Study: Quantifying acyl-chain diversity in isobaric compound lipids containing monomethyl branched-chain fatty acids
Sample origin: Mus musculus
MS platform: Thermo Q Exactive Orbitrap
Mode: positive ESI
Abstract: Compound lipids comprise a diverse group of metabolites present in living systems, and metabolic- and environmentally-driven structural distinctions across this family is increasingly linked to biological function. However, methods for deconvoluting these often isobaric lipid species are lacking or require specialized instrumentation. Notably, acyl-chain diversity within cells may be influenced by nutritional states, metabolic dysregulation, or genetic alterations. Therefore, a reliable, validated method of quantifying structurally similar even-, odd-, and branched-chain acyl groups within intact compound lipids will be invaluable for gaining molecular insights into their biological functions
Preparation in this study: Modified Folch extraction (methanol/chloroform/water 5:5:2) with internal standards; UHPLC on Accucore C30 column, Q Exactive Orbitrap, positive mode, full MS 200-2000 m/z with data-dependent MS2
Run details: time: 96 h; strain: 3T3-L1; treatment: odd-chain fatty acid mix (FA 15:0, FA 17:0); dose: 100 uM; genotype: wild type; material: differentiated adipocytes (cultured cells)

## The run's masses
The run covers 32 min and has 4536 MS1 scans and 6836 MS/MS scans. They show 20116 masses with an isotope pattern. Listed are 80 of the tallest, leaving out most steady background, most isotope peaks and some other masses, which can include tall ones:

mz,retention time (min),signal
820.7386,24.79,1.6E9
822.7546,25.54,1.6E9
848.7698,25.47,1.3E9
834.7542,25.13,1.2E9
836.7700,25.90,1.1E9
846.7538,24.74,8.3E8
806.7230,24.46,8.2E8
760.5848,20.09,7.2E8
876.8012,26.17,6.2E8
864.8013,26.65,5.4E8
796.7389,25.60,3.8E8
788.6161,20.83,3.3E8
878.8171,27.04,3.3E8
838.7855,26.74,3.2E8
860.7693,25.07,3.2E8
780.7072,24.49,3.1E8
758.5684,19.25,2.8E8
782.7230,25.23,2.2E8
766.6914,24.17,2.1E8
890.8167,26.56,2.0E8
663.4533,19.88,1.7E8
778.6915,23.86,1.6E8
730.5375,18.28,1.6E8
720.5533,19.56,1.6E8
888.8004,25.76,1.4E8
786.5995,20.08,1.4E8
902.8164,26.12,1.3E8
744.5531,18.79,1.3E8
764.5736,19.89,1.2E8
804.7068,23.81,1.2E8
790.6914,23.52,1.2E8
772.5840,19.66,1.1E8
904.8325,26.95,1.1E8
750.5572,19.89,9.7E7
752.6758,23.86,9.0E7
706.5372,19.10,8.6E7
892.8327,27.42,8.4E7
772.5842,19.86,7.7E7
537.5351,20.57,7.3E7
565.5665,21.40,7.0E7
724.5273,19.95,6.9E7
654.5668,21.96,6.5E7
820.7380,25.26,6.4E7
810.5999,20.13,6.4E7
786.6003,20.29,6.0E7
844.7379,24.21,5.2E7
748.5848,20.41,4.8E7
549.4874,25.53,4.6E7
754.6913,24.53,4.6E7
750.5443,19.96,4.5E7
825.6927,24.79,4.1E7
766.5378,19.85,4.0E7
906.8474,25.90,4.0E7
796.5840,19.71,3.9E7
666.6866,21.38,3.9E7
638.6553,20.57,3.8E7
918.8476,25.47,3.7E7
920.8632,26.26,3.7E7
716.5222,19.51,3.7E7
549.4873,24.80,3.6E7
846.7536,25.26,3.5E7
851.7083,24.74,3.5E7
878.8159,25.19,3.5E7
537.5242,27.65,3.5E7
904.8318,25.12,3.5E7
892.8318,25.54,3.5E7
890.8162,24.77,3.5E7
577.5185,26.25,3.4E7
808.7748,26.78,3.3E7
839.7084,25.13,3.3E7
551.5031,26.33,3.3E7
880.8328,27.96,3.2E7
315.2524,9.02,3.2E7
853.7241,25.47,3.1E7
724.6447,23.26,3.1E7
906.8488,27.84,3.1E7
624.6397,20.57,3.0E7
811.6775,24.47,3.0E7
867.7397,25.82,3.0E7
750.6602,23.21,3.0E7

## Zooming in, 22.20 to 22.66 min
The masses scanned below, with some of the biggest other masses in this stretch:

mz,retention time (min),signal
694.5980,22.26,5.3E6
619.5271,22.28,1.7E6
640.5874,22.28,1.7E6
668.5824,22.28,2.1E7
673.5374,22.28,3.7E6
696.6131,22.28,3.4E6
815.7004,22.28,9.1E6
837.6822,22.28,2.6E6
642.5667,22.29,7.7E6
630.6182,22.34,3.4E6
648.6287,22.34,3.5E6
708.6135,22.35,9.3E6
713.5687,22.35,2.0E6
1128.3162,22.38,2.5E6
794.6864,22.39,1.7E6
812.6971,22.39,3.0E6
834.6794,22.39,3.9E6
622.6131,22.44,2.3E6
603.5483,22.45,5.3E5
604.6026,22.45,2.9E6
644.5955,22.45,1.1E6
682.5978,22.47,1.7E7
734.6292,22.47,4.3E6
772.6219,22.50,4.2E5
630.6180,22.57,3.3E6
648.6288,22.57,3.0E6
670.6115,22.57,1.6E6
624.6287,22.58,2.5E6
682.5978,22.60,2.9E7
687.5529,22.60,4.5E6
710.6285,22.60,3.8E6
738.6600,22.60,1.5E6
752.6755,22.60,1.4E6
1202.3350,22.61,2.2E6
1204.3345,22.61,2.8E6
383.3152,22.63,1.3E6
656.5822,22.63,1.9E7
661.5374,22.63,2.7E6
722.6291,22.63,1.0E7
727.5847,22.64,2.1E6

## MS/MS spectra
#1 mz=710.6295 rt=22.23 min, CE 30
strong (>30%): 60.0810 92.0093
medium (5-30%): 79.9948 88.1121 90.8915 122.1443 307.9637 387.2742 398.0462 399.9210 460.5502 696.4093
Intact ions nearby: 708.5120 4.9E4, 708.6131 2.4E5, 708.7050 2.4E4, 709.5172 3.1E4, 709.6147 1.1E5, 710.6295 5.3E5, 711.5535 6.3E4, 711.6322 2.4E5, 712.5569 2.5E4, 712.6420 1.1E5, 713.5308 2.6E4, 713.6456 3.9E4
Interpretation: Tentative composition C43H84NO6+. This scan alone may not settle the call.
Assigned peaks:
- 387.2742 C21H39O6+

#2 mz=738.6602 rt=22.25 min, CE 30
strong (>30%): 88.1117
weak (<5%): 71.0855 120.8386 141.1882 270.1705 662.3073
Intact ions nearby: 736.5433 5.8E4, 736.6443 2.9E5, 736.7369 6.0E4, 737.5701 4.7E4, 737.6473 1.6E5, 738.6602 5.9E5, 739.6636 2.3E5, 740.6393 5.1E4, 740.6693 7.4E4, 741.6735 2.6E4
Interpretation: Tentative composition C45H88NO6+. This scan alone may not settle the call.

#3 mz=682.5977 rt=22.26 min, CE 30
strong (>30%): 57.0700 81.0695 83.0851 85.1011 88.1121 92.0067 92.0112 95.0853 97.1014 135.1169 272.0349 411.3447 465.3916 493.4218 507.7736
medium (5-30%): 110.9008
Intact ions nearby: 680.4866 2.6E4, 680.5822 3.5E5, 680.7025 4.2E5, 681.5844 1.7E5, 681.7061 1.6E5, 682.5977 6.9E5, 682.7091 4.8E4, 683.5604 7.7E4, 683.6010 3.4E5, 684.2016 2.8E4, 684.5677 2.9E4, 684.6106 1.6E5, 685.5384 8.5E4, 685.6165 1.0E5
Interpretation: Ion formula C41H80NO6+; adduct and structure open.
Assigned peaks:
- 57.0700 C4H9+
- 81.0695 C6H9+
- 83.0851 C6H11+
- 85.1011 C6H13+
- 95.0853 C7H11+
- 97.1014 C7H13+
- 135.1169 C10H15+
- 411.3447 C25H47O4+
- 465.3916 C29H53O4+

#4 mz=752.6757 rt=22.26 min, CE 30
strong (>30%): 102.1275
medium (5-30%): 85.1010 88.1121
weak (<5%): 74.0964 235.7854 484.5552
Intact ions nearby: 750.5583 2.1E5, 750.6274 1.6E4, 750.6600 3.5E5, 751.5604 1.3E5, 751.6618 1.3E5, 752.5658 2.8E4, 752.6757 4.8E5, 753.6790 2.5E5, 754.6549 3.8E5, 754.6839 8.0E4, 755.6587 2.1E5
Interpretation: Tentative composition C46H90NO6+. This scan alone may not settle the call.
Assigned peaks:
- 85.1010 C6H13+

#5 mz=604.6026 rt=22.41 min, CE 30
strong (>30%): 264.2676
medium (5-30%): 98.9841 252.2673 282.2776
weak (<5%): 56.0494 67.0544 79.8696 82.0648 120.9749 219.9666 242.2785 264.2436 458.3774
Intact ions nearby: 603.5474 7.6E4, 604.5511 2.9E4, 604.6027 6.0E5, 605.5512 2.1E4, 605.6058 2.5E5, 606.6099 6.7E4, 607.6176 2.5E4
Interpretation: ceramide; Cer 18:1;O2/22:0; C40H79NO3; [M+H-H2O]+.
Assigned peaks:
- 252.2673 C17H34N+
- 264.2676 C18H34N+
- 282.2776 C18H36NO+

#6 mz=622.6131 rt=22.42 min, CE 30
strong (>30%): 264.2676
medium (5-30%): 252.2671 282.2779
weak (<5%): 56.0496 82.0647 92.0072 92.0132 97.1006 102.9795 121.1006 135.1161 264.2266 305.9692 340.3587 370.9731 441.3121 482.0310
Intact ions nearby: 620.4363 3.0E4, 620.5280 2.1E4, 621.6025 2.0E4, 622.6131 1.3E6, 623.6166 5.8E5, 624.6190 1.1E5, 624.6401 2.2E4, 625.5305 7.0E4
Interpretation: [M+H]+ of Cer 18:1;O2/22:0, C40H79NO3 (rule-based lipid annotation).
Assigned peaks:
- 252.2671 C17H34N+
- 264.2676 C18H34N+
- 282.2779 C18H36NO+

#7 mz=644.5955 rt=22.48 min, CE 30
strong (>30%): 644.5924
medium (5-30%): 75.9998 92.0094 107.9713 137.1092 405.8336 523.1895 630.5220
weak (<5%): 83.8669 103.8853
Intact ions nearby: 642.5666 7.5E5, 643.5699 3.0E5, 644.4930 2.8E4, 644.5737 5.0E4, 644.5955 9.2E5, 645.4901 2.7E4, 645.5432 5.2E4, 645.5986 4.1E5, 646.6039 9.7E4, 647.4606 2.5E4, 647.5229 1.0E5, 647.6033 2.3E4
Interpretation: Comes out with scan 6, and together they fit one molecule, C40H79NO3, as [M+H]+ there and [M+Na]+ here. So this ion is probably C40H79NNaO3+.

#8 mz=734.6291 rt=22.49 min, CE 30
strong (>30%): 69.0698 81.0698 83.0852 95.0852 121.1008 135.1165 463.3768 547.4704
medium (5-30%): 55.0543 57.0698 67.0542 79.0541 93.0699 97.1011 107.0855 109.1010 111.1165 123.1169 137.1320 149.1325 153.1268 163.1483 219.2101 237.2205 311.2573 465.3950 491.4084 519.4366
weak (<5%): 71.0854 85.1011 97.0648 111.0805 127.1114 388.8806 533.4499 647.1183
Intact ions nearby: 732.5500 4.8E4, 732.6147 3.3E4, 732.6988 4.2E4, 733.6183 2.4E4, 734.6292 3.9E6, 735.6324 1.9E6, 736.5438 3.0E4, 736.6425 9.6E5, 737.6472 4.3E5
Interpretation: [M+NH4]+ of TG 42:3, C45H80O6 (rule-based lipid annotation).
Assigned peaks:
- 55.0543 C4H7+
- 57.0698 C4H9+
- 67.0542 C5H7+
- 69.0698 C5H9+
- 71.0854 C5H11+
- 79.0541 C6H7+
- 81.0698 C6H9+
- 83.0852 C6H11+
- 85.1011 C6H13+
- 93.0699 C7H9+
- 95.0852 C7H11+
- 97.0648 C6H9O+
- 97.1011 C7H13+
- 107.0855 C8H11+
- 109.1010 C8H13+
- 111.0805 C7H11O+
- 111.1165 C8H15+
- 121.1008 C9H13+
- 123.1169 C9H15+
- 127.1114 C8H15O+
- 135.1165 C10H15+
- 137.1320 C10H17+
- 149.1325 C11H17+
- 153.1268 C10H17O+
- 163.1483 C12H19+
- 219.2101 C16H27+
- 237.2205 C16H29O+
- 311.2573 C19H35O3+
- 463.3768 C29H51O4+
- 491.4084 C31H55O4+
- 547.4704 C35H63O4+ loss of C10H21NO2

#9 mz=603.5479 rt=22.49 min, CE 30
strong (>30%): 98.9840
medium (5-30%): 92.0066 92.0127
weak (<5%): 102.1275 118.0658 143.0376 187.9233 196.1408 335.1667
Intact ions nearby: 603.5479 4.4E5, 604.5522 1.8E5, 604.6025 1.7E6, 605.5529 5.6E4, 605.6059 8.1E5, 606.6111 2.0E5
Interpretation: Tentative composition C36H76O4P+. Class: Organic phosphoric acids and derivatives.
Possible structures for C36H75O4P [M+H]+ (probability):
- Distearyl phosphate, CCCCCCCCCCCCCCCCCCOP(=O)(O)OCCCCCCCCCCCCCCCCCC 27%
- none of these 73%
Assigned peaks:
- 98.9840 H4O4P+

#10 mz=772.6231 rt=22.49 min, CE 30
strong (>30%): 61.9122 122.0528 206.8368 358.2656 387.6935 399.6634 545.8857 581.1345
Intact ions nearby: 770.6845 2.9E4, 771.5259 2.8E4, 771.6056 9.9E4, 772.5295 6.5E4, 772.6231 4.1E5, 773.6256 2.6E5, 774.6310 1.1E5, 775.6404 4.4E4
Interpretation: Tentative composition C44H87NO7P+. This scan alone may not settle the call. Some main peaks are unassigned, so the spectrum may be mixed.

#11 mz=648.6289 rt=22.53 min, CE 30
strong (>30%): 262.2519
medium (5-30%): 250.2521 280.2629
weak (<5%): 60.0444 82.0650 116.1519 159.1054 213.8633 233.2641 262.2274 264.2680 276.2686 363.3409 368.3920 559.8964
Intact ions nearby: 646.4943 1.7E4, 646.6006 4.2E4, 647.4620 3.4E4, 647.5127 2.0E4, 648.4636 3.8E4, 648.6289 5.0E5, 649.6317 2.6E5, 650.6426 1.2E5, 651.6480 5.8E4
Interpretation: Likely formula C42H81NO3 ([M+H]+, ion C42H82NO3+).
Assigned peaks:
- 250.2521 C17H32N+
- 262.2519 C18H32N+
- 264.2680 C18H34N+
- 280.2629 C18H34NO+

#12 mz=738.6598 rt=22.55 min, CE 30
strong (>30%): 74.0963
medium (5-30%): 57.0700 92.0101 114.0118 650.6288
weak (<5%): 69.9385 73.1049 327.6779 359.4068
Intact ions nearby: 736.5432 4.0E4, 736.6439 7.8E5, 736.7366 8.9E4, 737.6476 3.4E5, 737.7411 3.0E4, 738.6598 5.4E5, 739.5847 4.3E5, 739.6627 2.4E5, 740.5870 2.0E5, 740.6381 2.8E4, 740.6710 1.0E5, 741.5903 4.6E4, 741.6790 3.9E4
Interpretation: Tentative composition C45H88NO6+.
Assigned peaks:
- 57.0700 C4H9+

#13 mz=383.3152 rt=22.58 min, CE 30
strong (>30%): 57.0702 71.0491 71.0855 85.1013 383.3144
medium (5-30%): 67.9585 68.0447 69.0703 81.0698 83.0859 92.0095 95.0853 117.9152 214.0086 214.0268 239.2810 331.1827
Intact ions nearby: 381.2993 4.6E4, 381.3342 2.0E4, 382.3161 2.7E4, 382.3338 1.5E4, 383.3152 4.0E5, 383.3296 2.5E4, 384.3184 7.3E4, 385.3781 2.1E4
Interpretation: Ion formula C23H43O4+; adduct and structure open. Class: Glycerolipids. Possibly formed in the source.
Assigned peaks:
- 57.0702 C4H9+
- 69.0703 C5H9+
- 71.0491 C4H7O+
- 71.0855 C5H11+
- 81.0698 C6H9+
- 83.0859 C6H11+
- 85.1013 C6H13+
- 95.0853 C7H11+
- 383.3144 C23H43O4+ (precursor)

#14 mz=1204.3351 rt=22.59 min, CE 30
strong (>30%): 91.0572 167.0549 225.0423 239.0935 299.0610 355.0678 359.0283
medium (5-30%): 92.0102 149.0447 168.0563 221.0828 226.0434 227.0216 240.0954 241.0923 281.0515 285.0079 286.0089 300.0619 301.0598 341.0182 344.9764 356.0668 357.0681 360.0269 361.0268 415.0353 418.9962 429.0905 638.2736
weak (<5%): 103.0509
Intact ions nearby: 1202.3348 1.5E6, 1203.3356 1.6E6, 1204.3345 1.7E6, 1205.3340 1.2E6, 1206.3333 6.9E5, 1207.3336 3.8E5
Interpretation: Likely siloxane background ion.

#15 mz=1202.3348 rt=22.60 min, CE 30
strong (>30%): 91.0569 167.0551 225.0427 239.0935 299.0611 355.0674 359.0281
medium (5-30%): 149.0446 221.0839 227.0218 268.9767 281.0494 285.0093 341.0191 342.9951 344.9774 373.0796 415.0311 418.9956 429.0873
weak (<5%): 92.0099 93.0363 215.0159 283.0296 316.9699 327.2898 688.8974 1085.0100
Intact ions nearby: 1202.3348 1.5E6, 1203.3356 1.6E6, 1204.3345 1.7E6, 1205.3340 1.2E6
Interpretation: Likely siloxane background ion.

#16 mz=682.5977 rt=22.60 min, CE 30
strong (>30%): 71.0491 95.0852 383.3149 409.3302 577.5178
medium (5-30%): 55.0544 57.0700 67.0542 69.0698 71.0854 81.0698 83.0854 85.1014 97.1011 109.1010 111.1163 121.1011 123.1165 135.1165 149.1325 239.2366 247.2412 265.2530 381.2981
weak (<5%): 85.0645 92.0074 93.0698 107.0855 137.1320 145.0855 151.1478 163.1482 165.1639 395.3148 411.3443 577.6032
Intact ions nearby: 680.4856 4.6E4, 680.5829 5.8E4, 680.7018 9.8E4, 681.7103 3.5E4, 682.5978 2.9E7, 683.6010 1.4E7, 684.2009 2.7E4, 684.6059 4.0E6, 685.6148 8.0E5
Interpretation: Likely formula C41H76O6 ([M+NH4]+, ion C41H80NO6+). Class: Glycerolipids.
Assigned peaks:
- 55.0544 C4H7+
- 57.0700 C4H9+
- 67.0542 C5H7+
- 69.0698 C5H9+
- 71.0491 C4H7O+
- 71.0854 C5H11+
- 81.0698 C6H9+
- 83.0854 C6H11+
- 85.1014 C6H13+
- 93.0698 C7H9+
- 95.0852 C7H11+
- 97.1011 C7H13+
- 109.1010 C8H13+
- 111.1163 C8H15+
- 121.1011 C9H13+
- 123.1165 C9H15+
- 135.1165 C10H15+
- 137.1320 C10H17+
- 149.1325 C11H17+
- 239.2366 C16H31O+
- 247.2412 C18H31+
- 265.2530 C18H33O+
- 381.2981 C23H41O4+
- 383.3149 C23H43O4+
- 409.3302 C25H45O4+
- 577.5178 C37H69O4+ loss of C4H11NO2

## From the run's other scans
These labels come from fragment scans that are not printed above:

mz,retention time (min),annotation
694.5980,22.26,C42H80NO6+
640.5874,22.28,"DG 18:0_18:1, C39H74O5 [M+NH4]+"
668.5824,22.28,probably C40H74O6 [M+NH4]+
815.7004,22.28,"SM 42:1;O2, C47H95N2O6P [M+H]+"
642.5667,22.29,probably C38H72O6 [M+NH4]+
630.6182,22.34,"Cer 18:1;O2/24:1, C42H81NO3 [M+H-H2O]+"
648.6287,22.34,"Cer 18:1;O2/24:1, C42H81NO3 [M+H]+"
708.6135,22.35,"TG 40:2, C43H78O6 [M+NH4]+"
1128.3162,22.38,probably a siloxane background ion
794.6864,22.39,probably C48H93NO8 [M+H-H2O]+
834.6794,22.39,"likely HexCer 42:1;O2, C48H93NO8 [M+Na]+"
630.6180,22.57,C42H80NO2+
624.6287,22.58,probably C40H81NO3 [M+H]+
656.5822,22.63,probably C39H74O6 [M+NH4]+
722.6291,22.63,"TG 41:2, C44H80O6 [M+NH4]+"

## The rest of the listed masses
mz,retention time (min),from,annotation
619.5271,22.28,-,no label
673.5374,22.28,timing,probably [M+Na]+ of the molecule that gives 668.5824 (C40H74O6)
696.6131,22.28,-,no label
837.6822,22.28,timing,probably [M+Na]+ of the molecule that gives 815.7004 (SM 42:1;O2)
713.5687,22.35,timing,probably [M+Na]+ of the molecule that gives 708.6135 (TG 40:2)
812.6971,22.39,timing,probably [M+H]+ of the molecule that gives 834.6794 (likely HexCer 42:1;O2)
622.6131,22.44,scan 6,"Cer 18:1;O2/22:0, C40H79NO3 [M+H]+"
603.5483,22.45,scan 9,tentatively C36H76O4P+
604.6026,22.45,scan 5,"Cer 18:1;O2/22:0, C40H79NO3 [M+H-H2O]+"
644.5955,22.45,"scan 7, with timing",probably [M+Na]+ of the molecule that gives 622.6131 (Cer 18:1;O2/22:0)
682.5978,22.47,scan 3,C41H80NO6+
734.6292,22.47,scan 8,"TG 42:3, C45H80O6 [M+NH4]+"
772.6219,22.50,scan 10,tentatively C44H87NO7P+ (the spectrum may be mixed)
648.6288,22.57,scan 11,probably C42H81NO3 [M+H]+
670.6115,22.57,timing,probably [M+Na]+ of the molecule that gives 648.6288 (C42H81NO3)
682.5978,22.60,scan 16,probably C41H76O6 [M+NH4]+
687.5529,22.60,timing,probably [M+Na]+ of the molecule that gives 682.5978 (C41H76O6)
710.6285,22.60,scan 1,tentatively C43H84NO6+
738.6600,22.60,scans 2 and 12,tentatively C45H88NO6+
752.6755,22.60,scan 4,tentatively C46H90NO6+
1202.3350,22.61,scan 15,probably a siloxane background ion
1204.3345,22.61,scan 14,probably a siloxane background ion
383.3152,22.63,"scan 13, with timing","C23H43O4+, probably an in-source fragment of the molecule that gives 682.5978 (C41H76O6)"
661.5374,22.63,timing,probably [M+Na]+ of the molecule that gives 656.5822 (C39H74O6)
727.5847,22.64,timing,probably [M+Na]+ of the molecule that gives 722.6291 (TG 41:2)

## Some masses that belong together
- At 22.28 min, 2 masses probably come from one molecule, SM 42:1;O2 (C47H95N2O6P): 815.7004 [M+H]+ and 837.6822 [M+Na]+.
- At 22.28 min, 2 masses probably come from one molecule, C40H74O6: 668.5824 [M+NH4]+ and 673.5374 [M+Na]+.
- At 22.35 min, 2 masses probably come from one molecule, TG 40:2 (C43H78O6): 708.6135 [M+NH4]+ and 713.5687 [M+Na]+.
- At 22.39 min, 2 masses probably come from one molecule, likely HexCer 42:1;O2 (C48H93NO8): 834.6794 [M+Na]+ and 812.6971 [M+H]+.
- At 22.44 min, 2 masses probably come from one molecule, Cer 18:1;O2/22:0 (C40H79NO3): 622.6131 [M+H]+ and 644.5955 [M+Na]+.
- At 22.57 min, 2 masses probably come from one molecule, C42H81NO3: 648.6288 [M+H]+ and 670.6115 [M+Na]+.
- At 22.60 min, 3 masses probably come from one molecule, C41H76O6: 682.5978 [M+NH4]+, 687.5529 [M+Na]+ and 383.3152 fragment.
- At 22.63 min, 2 masses probably come from one molecule, TG 41:2 (C44H80O6): 722.6291 [M+NH4]+ and 727.5847 [M+Na]+.
- At 22.63 min, 2 masses probably come from one molecule, C39H74O6: 656.5822 [M+NH4]+ and 661.5374 [M+Na]+.